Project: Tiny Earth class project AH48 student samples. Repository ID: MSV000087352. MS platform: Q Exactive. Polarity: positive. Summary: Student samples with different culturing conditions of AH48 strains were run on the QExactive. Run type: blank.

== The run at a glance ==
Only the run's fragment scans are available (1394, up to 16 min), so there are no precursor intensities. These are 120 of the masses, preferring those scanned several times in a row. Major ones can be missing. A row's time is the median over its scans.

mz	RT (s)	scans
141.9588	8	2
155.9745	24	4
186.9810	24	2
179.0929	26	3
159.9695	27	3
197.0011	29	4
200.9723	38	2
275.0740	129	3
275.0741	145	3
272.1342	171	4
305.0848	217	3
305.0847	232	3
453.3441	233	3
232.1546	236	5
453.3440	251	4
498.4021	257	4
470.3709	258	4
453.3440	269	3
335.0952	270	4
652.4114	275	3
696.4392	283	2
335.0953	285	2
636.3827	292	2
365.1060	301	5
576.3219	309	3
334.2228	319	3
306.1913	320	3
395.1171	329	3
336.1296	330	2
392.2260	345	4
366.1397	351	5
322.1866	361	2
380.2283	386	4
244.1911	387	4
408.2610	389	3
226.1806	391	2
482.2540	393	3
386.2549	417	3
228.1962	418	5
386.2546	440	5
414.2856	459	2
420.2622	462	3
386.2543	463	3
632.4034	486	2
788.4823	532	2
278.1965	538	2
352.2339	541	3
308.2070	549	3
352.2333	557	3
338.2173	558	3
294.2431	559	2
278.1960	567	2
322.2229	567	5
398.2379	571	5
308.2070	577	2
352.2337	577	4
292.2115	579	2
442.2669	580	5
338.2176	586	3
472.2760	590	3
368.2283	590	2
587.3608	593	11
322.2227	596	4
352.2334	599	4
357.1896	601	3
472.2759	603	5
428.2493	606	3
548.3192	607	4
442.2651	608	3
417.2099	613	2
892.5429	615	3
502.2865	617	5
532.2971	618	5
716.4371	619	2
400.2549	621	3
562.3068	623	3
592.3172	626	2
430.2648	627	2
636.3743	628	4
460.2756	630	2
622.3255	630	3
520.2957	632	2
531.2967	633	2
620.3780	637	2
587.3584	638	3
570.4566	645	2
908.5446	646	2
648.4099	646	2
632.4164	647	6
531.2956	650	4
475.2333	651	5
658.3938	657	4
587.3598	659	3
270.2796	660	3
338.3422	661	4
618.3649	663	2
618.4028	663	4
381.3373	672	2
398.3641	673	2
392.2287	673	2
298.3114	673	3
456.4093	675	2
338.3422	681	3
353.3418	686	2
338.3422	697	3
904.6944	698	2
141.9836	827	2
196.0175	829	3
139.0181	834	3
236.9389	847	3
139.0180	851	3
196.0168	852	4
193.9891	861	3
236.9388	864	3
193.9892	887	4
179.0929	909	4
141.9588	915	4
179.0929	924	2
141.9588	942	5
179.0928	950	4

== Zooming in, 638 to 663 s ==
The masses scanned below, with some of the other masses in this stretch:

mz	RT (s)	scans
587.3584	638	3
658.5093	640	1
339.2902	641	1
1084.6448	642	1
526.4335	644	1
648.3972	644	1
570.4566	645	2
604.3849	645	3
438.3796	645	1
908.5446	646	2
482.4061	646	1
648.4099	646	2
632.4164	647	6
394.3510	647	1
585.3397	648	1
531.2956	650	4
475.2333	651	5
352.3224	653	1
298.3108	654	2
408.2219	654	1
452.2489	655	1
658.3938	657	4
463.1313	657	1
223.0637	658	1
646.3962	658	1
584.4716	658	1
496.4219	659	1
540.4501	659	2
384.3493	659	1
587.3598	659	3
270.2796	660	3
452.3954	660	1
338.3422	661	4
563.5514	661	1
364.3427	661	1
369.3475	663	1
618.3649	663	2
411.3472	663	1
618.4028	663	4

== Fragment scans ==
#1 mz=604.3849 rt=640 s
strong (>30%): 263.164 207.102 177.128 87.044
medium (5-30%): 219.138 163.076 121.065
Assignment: Tentatively Cc1cc(CCC(=O)OCCOCCOCCOC(=O)CCc2cc(C)c(O)c(C(C)(C)C)c2)cc(C(C)(C)C)c1O (C34H50O8, [M+NH4]+). Class: Benzene and substituted derivatives.
Possible structures for C34H50O8 [M+NH4]+ (probability): 58% Cc1cc(CCC(=O)OCCOCCOCCOC(=O)CCc2cc(C)c(O)c(C(C)(C)C)c2)cc(C(C)(C)C)c1O | 42% other
Peaks: 87.044: C4H7O2+ | 121.065: C8H9O+ | 163.076: C10H11O2+ | 177.128: C12H17O+ | 207.102: C12H15O3+ | 219.138: C14H19O2+ | 263.164: C16H23O3+

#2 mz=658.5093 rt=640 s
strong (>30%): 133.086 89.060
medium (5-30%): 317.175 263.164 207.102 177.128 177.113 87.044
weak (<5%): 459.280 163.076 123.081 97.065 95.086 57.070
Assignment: Tentatively C13-Alcohol-10-ethoxylate, CCCCCCCCCCCCCOCCOCCOCCOCCOCCOCCOCCOCCOCCOCCO or a related isomer (C33H68O11, [M+NH4]+). Class: Organooxygen compounds. A better scan would help confirm this.
Possible structures for C33H68O11 [M+NH4]+ (probability): 31% C13-Alcohol-10-ethoxylate, CCCCCCCCCCCCCOCCOCCOCCOCCOCCOCCOCCOCCOCCOCCO | 3% CC(C)CCCCCCCCCCOCCOCCOCCOCCOCCOCCOCCOCCOCCOCCO | 66% other
Peaks: 87.044: C4H7O2+ | 89.060: C4H9O2+ | 133.086: C6H13O3+ | 177.113: C8H17O4+ | 177.128: C12H17O+ | 207.102: C12H15O3+ | 263.164: C16H23O3+ | 317.175: C19H25O4+ | 459.280: C20H43O11+ (loss of C13H29N)

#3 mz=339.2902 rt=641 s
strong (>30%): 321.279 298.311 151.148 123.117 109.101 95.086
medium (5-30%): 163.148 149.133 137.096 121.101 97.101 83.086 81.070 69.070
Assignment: Ion formula C21H39O3+; adduct and structure open.
Peaks: 69.070: C5H9+ | 81.070: C6H9+ | 83.086: C6H11+ | 95.086: C7H11+ | 97.101: C7H13+ | 109.101: C8H13+ | 121.101: C9H13+ | 123.117: C9H15+ | 137.096: C9H13O+ | 149.133: C11H17+ (loss of C10H22O3) | 151.148: C11H19+ (loss of C10H20O3) | 163.148: C12H19+ (loss of C9H20O3) | 321.279: C21H37O2+ (loss of H2O)

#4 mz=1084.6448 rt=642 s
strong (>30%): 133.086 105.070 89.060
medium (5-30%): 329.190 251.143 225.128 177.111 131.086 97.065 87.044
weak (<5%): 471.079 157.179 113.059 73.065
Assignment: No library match. No formula scored well. Fragments with one fitting formula: 131.086 C10H11+, 105.070 C8H9+, 89.060 C4H9O2+, 87.044 C4H7O2+. Often a marker: 89.060 (polyethylene glycol unit); isomers are possible.

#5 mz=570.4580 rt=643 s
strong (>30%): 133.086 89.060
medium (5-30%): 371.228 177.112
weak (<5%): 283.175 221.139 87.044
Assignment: Ion C29H64NO9+, likely [M+NH4]+ of C29H60O9; structure open. Class: Organooxygen compounds.
Possible structures for C29H60O9 [M+NH4]+ (probability): 26% CCCCCCCCCCCC(C)OCCOCCOCCOCCOCCOCCOCCOCCO | 14% CCCCCCCCCCCCCOCCOCCOCCOCCOCCOCCOCCOCCO | 4% CCCCCCCCCCC(CC)OCCOCCOCCOCCOCCOCCOCCOCCO (in silico) | 3% CCCCCCC(CCCCCC)OCCOCCOCCOCCOCCOCCOCCOCCO (in silico) | 53% other
Peaks: 87.044: C4H7O2+ | 89.060: C4H9O2+ | 133.086: C6H13O3+ | 177.112: C8H17O4+ | 371.228: C16H35O9+ (loss of C13H29N)

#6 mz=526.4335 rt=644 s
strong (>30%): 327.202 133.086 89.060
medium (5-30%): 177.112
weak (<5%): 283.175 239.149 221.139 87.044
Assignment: Ion C27H60NO8+, likely [M+NH4]+ of C27H56O8; structure open. Class: Organooxygen compounds.
Possible structures for C27H56O8 [M+NH4]+ (probability): 19% CCCCCCCCCCCCCOCCOCCOCCOCCOCCOCCOCCO | 10% CCCCCCCCCCCC(C)OCCOCCOCCOCCOCCOCCOCCO (in silico) | 71% other
Peaks: 327.202: C14H31O8+ (loss of C13H29N)

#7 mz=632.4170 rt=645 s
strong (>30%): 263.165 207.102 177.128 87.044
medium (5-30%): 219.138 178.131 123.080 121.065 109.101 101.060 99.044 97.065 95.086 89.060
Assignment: Tentative composition C36H58NO8+. A better scan would help confirm this.
Possible structures for C36H54O8 [M+NH4]+ (probability): 10% Cc1cc(CCC(=O)OCCOCCCCOCCOC(=O)CCc2cc(C)c(O)c(C(C)(C)C)c2)cc(C(C)(C)C)c1O (in silico) | 90% other
Peaks: 87.044: C4H7O2+ | 95.086: C7H11+ | 97.065: C6H9O+ | 99.044: C5H7O2+ | 101.060: C5H9O2+ | 109.101: C8H13+ | 121.065: C8H9O+ | 123.080: C8H11O+ | 177.128: C12H17O+ | 207.102: C12H15O3+ | 219.138: C14H19O2+ | 263.165: C16H23O3+

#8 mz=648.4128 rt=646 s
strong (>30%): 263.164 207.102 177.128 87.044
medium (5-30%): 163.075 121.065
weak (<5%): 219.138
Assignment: Tentatively Cc1cc(CCC(=O)OCCOCCOCCOCCOC(=O)CCc2cc(C)c(O)c(C(C)(C)C)c2)cc(C(C)(C)C)c1O (C36H54O9, [M+NH4]+). Class: Benzene and substituted derivatives.
Possible structures for C36H54O9 [M+NH4]+ (probability): 64% Cc1cc(CCC(=O)OCCOCCOCCOCCOC(=O)CCc2cc(C)c(O)c(C(C)(C)C)c2)cc(C(C)(C)C)c1O | 36% other
Peaks: 87.044: C4H7O2+ | 121.065: C8H9O+ | 163.075: C10H11O2+ | 177.128: C12H17O+ | 207.102: C12H15O3+ | 263.164: C16H23O3+

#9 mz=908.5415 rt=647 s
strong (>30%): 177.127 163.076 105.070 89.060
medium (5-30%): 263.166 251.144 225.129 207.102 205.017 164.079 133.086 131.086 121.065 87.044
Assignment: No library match. No formula scored well. Fragments with one fitting formula: 131.086 C10H11+, 105.070 C8H9+, 89.060 C4H9O2+, 87.044 C4H7O2+. Often a marker: 89.060 (polyethylene glycol unit); isomers are possible.

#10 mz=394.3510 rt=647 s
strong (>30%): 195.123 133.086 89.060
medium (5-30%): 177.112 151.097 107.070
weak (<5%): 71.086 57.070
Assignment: Ion C21H48NO5+, likely [M+NH4]+ of C21H44O5; structure open. Class: Organooxygen compounds.
Possible structures for C21H44O5 [M+NH4]+ (probability): 13% 2-[2-[2-(2-tridecoxyethoxy)ethoxy]ethoxy]ethanol, CCCCCCCCCCCCCOCCOCCOCCOCCO | 6% 2-[2-[2-(2-tridecan-7-yloxyethoxy)ethoxy]ethoxy]ethanol, CCCCCCC(CCCCCC)OCCOCCOCCOCCO | 4% CCCCCCCCCCCC(C)OCCOCCOCCOCCO (in silico) | 77% other
Peaks: 107.070: C4H11O3+ | 151.097: C6H15O4+ | 195.123: C8H19O5+ (loss of C13H29N)

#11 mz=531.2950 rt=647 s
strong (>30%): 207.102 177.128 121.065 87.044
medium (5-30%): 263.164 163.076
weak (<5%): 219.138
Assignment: [M+H]+ of C30H42O8, probably Cc1cc(CCC(=O)OCCOCCOCCOC(=O)CCc2cc(C)c(O)c(C(C)(C)C)c2)ccc1O. Class: Benzene and substituted derivatives.
Possible structures for C30H42O8 [M+H]+ (probability): 72% Cc1cc(CCC(=O)OCCOCCOCCOC(=O)CCc2cc(C)c(O)c(C(C)(C)C)c2)ccc1O | 28% other
Peaks: 87.044: C4H7O2+ | 121.065: C8H9O+ | 163.076: C10H11O2+ | 177.128: C12H17O+ | 207.102: C12H15O3+ | 263.164: C16H23O3+

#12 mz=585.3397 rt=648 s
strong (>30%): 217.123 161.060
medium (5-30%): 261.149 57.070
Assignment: Tentative composition C34H49O8+.
Peaks: 57.070: C4H9+ | 161.060: C10H9O2+ | 217.123: C14H17O2+ | 261.149: C16H21O3+

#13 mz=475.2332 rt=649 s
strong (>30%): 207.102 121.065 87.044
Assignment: Tentative composition C26H35O8+.
Possible structures for C26H34O8 [M+H]+ (probability): 23% Cc1cc(CCC(=O)OCCOCCOCCOC(=O)CCc2ccc(O)c(C)c2)ccc1O | 5% COc1ccc(CCC(=O)OCCOCCOCCOC(=O)CCc2ccc(OC)cc2)cc1 (in silico) | 72% other
Peaks: 87.044: C4H7O2+ | 121.065: C8H9O+ | 207.102: C12H15O3+

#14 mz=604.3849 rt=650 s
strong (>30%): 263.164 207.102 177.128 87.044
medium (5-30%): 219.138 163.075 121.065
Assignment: Tentatively Cc1cc(CCC(=O)OCCOCCOCCOC(=O)CCc2cc(C)c(O)c(C(C)(C)C)c2)cc(C(C)(C)C)c1O (C34H50O8, [M+NH4]+). Class: Benzene and substituted derivatives.
Possible structures for C34H50O8 [M+NH4]+ (probability): 58% Cc1cc(CCC(=O)OCCOCCOCCOC(=O)CCc2cc(C)c(O)c(C(C)(C)C)c2)cc(C(C)(C)C)c1O | 42% other
Peaks: 87.044: C4H7O2+ | 121.065: C8H9O+ | 163.075: C10H11O2+ | 177.128: C12H17O+ | 207.102: C12H15O3+ | 219.138: C14H19O2+ | 263.164: C16H23O3+

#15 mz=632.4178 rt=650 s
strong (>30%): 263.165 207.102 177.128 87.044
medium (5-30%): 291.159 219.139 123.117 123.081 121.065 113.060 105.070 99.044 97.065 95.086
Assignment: Tentative composition C36H58NO8+. A better scan would help confirm this.
Possible structures for C36H54O8 [M+NH4]+ (probability): 10% Cc1cc(CCC(=O)OCCOCCCCOCCOC(=O)CCc2cc(C)c(O)c(C(C)(C)C)c2)cc(C(C)(C)C)c1O (in silico) | 90% other
Peaks: 87.044: C4H7O2+ | 95.086: C7H11+ | 97.065: C6H9O+ | 99.044: C5H7O2+ | 105.070: C8H9+ | 113.060: C6H9O2+ | 121.065: C8H9O+ | 123.081: C8H11O+ | 123.117: C9H15+ | 177.128: C12H17O+ | 207.102: C12H15O3+ | 219.139: C14H19O2+ | 263.165: C16H23O3+ | 291.159: C17H23O4+

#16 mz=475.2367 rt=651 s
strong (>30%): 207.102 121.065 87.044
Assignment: Tentative composition C26H35O8+.
Possible structures for C26H34O8 [M+H]+ (probability): 23% Cc1cc(CCC(=O)OCCOCCOCCOC(=O)CCc2ccc(O)c(C)c2)ccc1O | 5% COc1ccc(CCC(=O)OCCOCCOCCOC(=O)CCc2ccc(OC)cc2)cc1 (in silico) | 72% other
Peaks: 87.044: C4H7O2+ | 121.065: C8H9O+ | 207.102: C12H15O3+

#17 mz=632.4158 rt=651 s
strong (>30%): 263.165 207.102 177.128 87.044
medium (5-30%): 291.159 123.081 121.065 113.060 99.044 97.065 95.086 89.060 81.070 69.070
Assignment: Tentative composition C36H58NO8+. A better scan would help confirm this.
Possible structures for C36H54O8 [M+NH4]+ (probability): 10% Cc1cc(CCC(=O)OCCOCCCCOCCOC(=O)CCc2cc(C)c(O)c(C(C)(C)C)c2)cc(C(C)(C)C)c1O (in silico) | 90% other
Peaks: 69.070: C5H9+ | 81.070: C6H9+ | 87.044: C4H7O2+ | 95.086: C7H11+ | 97.065: C6H9O+ | 99.044: C5H7O2+ | 113.060: C6H9O2+ | 121.065: C8H9O+ | 123.081: C8H11O+ | 177.128: C12H17O+ | 207.102: C12H15O3+ | 263.165: C16H23O3+ | 291.159: C17H23O4+

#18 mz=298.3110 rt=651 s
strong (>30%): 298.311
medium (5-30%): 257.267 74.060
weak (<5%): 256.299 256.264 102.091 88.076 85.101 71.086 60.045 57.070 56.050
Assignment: Tentative composition C19H40NO+.
Peaks: 56.050: C3H6N+ | 57.070: C4H9+ | 60.045: C2H6NO+ | 71.086: C5H11+ | 74.060: C3H8NO+ | 85.101: C6H13+ | 88.076: C4H10NO+ | 256.264: C16H34NO+ (loss of C3H6) | 256.299: C17H38N+ (loss of C2H2O) | 298.311: C19H40NO+ precursor

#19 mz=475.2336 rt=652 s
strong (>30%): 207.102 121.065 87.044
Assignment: Tentative composition C26H35O8+.
Possible structures for C26H34O8 [M+H]+ (probability): 23% Cc1cc(CCC(=O)OCCOCCOCCOC(=O)CCc2ccc(O)c(C)c2)ccc1O | 5% COc1ccc(CCC(=O)OCCOCCOCCOC(=O)CCc2ccc(OC)cc2)cc1 (in silico) | 72% other
Peaks: 87.044: C4H7O2+ | 121.065: C8H9O+ | 207.102: C12H15O3+

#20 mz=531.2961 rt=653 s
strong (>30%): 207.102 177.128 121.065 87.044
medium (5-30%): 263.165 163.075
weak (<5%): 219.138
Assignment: [M+H]+ of C30H42O8, probably Cc1cc(CCC(=O)OCCOCCOCCOC(=O)CCc2cc(C)c(O)c(C(C)(C)C)c2)ccc1O. Class: Benzene and substituted derivatives.
Possible structures for C30H42O8 [M+H]+ (probability): 72% Cc1cc(CCC(=O)OCCOCCOCCOC(=O)CCc2cc(C)c(O)c(C(C)(C)C)c2)ccc1O | 28% other
Peaks: 87.044: C4H7O2+ | 121.065: C8H9O+ | 163.075: C10H11O2+ | 177.128: C12H17O+ | 207.102: C12H15O3+ | 219.138: C14H19O2+ | 263.165: C16H23O3+

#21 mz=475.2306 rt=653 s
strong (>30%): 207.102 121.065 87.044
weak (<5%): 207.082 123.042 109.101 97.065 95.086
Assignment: Tentative composition C26H35O8+.
Possible structures for C26H34O8 [M+H]+ (probability): 23% Cc1cc(CCC(=O)OCCOCCOCCOC(=O)CCc2ccc(O)c(C)c2)ccc1O | 5% COc1ccc(CCC(=O)OCCOCCOCCOC(=O)CCc2ccc(OC)cc2)cc1 (in silico) | 72% other
Peaks: 87.044: C4H7O2+ | 121.065: C8H9O+ | 207.102: C12H15O3+

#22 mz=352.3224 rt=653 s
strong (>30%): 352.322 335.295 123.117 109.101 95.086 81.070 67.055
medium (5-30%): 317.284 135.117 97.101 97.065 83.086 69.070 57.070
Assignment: Ion formula C22H42NO2+; adduct and structure open.
Peaks: 57.070: C4H9+ | 67.055: C5H7+ | 69.070: C5H9+ | 81.070: C6H9+ | 83.086: C6H11+ | 95.086: C7H11+ | 97.065: C6H9O+ | 97.101: C7H13+ | 109.101: C8H13+ | 123.117: C9H15+ | 135.117: C10H15+ | 317.284: C22H37O+ (loss of H2O + NH3) | 335.295: C22H39O2+ (loss of NH3) | 352.322: C22H42NO2+ precursor

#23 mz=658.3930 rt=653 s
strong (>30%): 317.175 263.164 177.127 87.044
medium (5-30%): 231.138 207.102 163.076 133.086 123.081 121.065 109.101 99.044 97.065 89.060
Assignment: Tentative composition C37H56NO9+.
Peaks: 87.044: C4H7O2+ | 97.065: C6H9O+ | 99.044: C5H7O2+ | 109.101: C8H13+ | 121.065: C8H9O+ | 123.081: C8H11O+ | 163.076: C10H11O2+ | 177.127: C12H17O+ | 207.102: C12H15O3+ | 231.138: C15H19O2+ | 263.164: C16H23O3+ | 317.175: C19H25O4+

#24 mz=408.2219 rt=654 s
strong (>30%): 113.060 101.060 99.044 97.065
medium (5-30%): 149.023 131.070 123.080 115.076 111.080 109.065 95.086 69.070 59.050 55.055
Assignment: Ion C18H34NO9+, likely [M+NH4]+ of C18H30O9; structure open.
Peaks: 55.055: C4H7+ | 59.050: C3H7O+ | 69.070: C5H9+ | 95.086: C7H11+ | 97.065: C6H9O+ | 99.044: C5H7O2+ | 101.060: C5H9O2+ | 109.065: C7H9O+ | 111.080: C7H11O+ | 113.060: C6H9O2+ | 115.076: C6H11O2+ | 123.080: C8H11O+ | 131.070: C6H11O3+ | 149.023: C8H5O3+

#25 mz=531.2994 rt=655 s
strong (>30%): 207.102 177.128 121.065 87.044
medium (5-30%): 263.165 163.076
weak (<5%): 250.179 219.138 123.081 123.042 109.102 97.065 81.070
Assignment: [M+H]+ of C30H42O8, probably Cc1cc(CCC(=O)OCCOCCOCCOC(=O)CCc2cc(C)c(O)c(C(C)(C)C)c2)ccc1O. Class: Benzene and substituted derivatives.
Possible structures for C30H42O8 [M+H]+ (probability): 72% Cc1cc(CCC(=O)OCCOCCOCCOC(=O)CCc2cc(C)c(O)c(C(C)(C)C)c2)ccc1O | 28% other
Peaks: 87.044: C4H7O2+ | 121.065: C8H9O+ | 163.076: C10H11O2+ | 177.128: C12H17O+ | 207.102: C12H15O3+ | 219.138: C14H19O2+ | 263.165: C16H23O3+

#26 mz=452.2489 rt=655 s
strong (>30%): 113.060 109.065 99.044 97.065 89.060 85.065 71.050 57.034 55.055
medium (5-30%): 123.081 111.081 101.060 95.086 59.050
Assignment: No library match. Candidate ion formulas, none certain: C20H38NO10+ 0.36. Fragments with one fitting formula: 95.086 C7H11+, 89.060 C4H9O2+, 59.050 C3H7O+, 57.034 C3H5O+, 55.055 C4H7+. Often a marker: 89.060 (polyethylene glycol unit); isomers are possible.

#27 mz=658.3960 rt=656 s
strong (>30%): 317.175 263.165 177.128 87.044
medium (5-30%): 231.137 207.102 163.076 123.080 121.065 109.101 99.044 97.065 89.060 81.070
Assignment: Tentative composition C37H56NO9+.
Peaks: 81.070: C6H9+ | 87.044: C4H7O2+ | 97.065: C6H9O+ | 99.044: C5H7O2+ | 109.101: C8H13+ | 121.065: C8H9O+ | 123.080: C8H11O+ | 163.076: C10H11O2+ | 177.128: C12H17O+ | 207.102: C12H15O3+ | 231.137: C15H19O2+ | 263.165: C16H23O3+ | 317.175: C19H25O4+

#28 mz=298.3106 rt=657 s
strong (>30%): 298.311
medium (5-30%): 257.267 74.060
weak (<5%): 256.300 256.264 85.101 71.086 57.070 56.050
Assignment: Ion C19H40NO+, likely [M+H]+ of C19H39NO; structure open.
Peaks: 56.050: C3H6N+ | 57.070: C4H9+ | 71.086: C5H11+ | 74.060: C3H8NO+ | 85.101: C6H13+ | 256.264: C16H34NO+ (loss of C3H6) | 256.300: C17H38N+ (loss of C2H2O) | 298.311: C19H40NO+ precursor

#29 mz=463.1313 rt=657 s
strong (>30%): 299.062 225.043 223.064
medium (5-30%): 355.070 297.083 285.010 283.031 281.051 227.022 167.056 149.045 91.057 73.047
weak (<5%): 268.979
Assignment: C23H25F3N2O5S, [M+H-2H2O]+, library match (level 2). SMILES O=S(=O)(c1cccc2c1CC(C(=O)O)C2)N1C(C)CN(c2ccc(OC(F)(F)F)cc2)CC1C.
Peaks: 91.057: C4H11S+

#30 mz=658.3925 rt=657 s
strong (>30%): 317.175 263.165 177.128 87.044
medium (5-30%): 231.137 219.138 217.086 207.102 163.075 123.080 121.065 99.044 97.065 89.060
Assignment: Tentative composition C37H56NO9+.
Peaks: 87.044: C4H7O2+ | 97.065: C6H9O+ | 99.044: C5H7O2+ | 121.065: C8H9O+ | 123.080: C8H11O+ | 163.075: C10H11O2+ | 177.128: C12H17O+ | 207.102: C12H15O3+ | 217.086: C13H13O3+ | 219.138: C14H19O2+ | 231.137: C15H19O2+ | 263.165: C16H23O3+ | 317.175: C19H25O4+

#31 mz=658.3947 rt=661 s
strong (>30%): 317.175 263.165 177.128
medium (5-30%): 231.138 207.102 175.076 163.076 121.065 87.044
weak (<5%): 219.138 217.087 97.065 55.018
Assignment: Tentative composition C37H56NO9+.
Peaks: 87.044: C4H7O2+ | 121.065: C8H9O+ | 163.076: C10H11O2+ | 175.076: C11H11O2+ | 177.128: C12H17O+ | 207.102: C12H15O3+ | 217.087: C13H13O3+ | 219.138: C14H19O2+ | 231.138: C15H19O2+ | 263.165: C16H23O3+ | 317.175: C19H25O4+

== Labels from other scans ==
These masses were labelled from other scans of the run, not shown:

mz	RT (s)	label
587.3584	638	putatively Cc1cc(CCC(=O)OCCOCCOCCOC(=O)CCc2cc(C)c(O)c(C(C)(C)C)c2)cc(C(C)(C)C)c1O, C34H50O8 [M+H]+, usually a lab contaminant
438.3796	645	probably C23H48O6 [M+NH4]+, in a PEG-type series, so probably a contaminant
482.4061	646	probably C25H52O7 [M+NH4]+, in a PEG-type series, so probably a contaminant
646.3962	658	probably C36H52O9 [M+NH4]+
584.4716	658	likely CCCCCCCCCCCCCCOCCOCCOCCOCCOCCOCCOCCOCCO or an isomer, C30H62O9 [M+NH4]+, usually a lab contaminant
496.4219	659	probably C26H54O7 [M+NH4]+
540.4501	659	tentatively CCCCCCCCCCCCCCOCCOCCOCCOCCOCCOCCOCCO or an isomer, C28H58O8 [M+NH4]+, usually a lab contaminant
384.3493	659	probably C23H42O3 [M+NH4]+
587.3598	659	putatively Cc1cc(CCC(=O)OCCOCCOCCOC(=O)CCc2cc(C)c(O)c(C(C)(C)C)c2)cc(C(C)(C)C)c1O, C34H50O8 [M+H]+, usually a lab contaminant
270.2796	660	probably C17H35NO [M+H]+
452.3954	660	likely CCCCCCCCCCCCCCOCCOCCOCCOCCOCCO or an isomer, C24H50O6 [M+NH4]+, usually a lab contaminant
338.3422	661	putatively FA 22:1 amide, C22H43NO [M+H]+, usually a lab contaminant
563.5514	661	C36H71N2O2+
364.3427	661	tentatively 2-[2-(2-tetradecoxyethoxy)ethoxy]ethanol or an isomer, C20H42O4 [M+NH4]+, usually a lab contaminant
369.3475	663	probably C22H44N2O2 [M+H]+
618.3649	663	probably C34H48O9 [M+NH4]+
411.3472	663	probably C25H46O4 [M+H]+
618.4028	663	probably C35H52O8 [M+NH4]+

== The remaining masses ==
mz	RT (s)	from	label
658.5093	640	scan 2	tentatively C13-Alcohol-10-ethoxylate or an isomer, C33H68O11 [M+NH4]+, usually a lab contaminant
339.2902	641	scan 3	C21H39O3+
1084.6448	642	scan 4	unknown
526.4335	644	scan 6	probably C27H56O8 [M+NH4]+, in a PEG-type series, so probably a contaminant
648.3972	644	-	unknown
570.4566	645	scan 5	probably C29H60O9 [M+NH4]+, in a PEG-type series, so probably a contaminant
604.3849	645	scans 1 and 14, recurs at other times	tentatively Cc1cc(CCC(=O)OCCOCCOCCOC(=O)CCc2cc(C)c(O)c(C(C)(C)C)c2)cc(C(C)(C)C)c1O, C34H50O8 [M+NH4]+, usually a lab contaminant (perhaps background, or a peak's tail)
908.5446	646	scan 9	unknown
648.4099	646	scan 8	tentatively Cc1cc(CCC(=O)OCCOCCOCCOCCOC(=O)CCc2cc(C)c(O)c(C(C)(C)C)c2)cc(C(C)(C)C)c1O, C36H54O9 [M+NH4]+, usually a lab contaminant
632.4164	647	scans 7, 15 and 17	tentatively C36H58NO8+
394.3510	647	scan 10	probably C21H44O5 [M+NH4]+, in a PEG-type series, so probably a contaminant
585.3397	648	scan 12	tentatively C34H49O8+
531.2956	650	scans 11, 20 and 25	likely Cc1cc(CCC(=O)OCCOCCOCCOC(=O)CCc2cc(C)c(O)c(C(C)(C)C)c2)ccc1O, C30H42O8 [M+H]+, usually a lab contaminant
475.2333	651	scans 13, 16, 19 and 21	tentatively C26H35O8+
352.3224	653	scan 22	C22H42NO2+
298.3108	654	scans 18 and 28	probably C19H39NO [M+H]+
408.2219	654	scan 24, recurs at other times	probably C18H30O9 [M+NH4]+ (perhaps background, or a peak's tail)
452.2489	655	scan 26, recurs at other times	unknown (perhaps background, or a peak's tail)
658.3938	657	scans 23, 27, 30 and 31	tentatively C37H56NO9+
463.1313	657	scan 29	putatively CC1CN(c2ccc(OC(F)(F)F)cc2)CC(C)N1S(=O)(=O)c1cccc2c1CC(C(=O)O)C2, C23H25F3N2O5S [M+H-2H2O]+
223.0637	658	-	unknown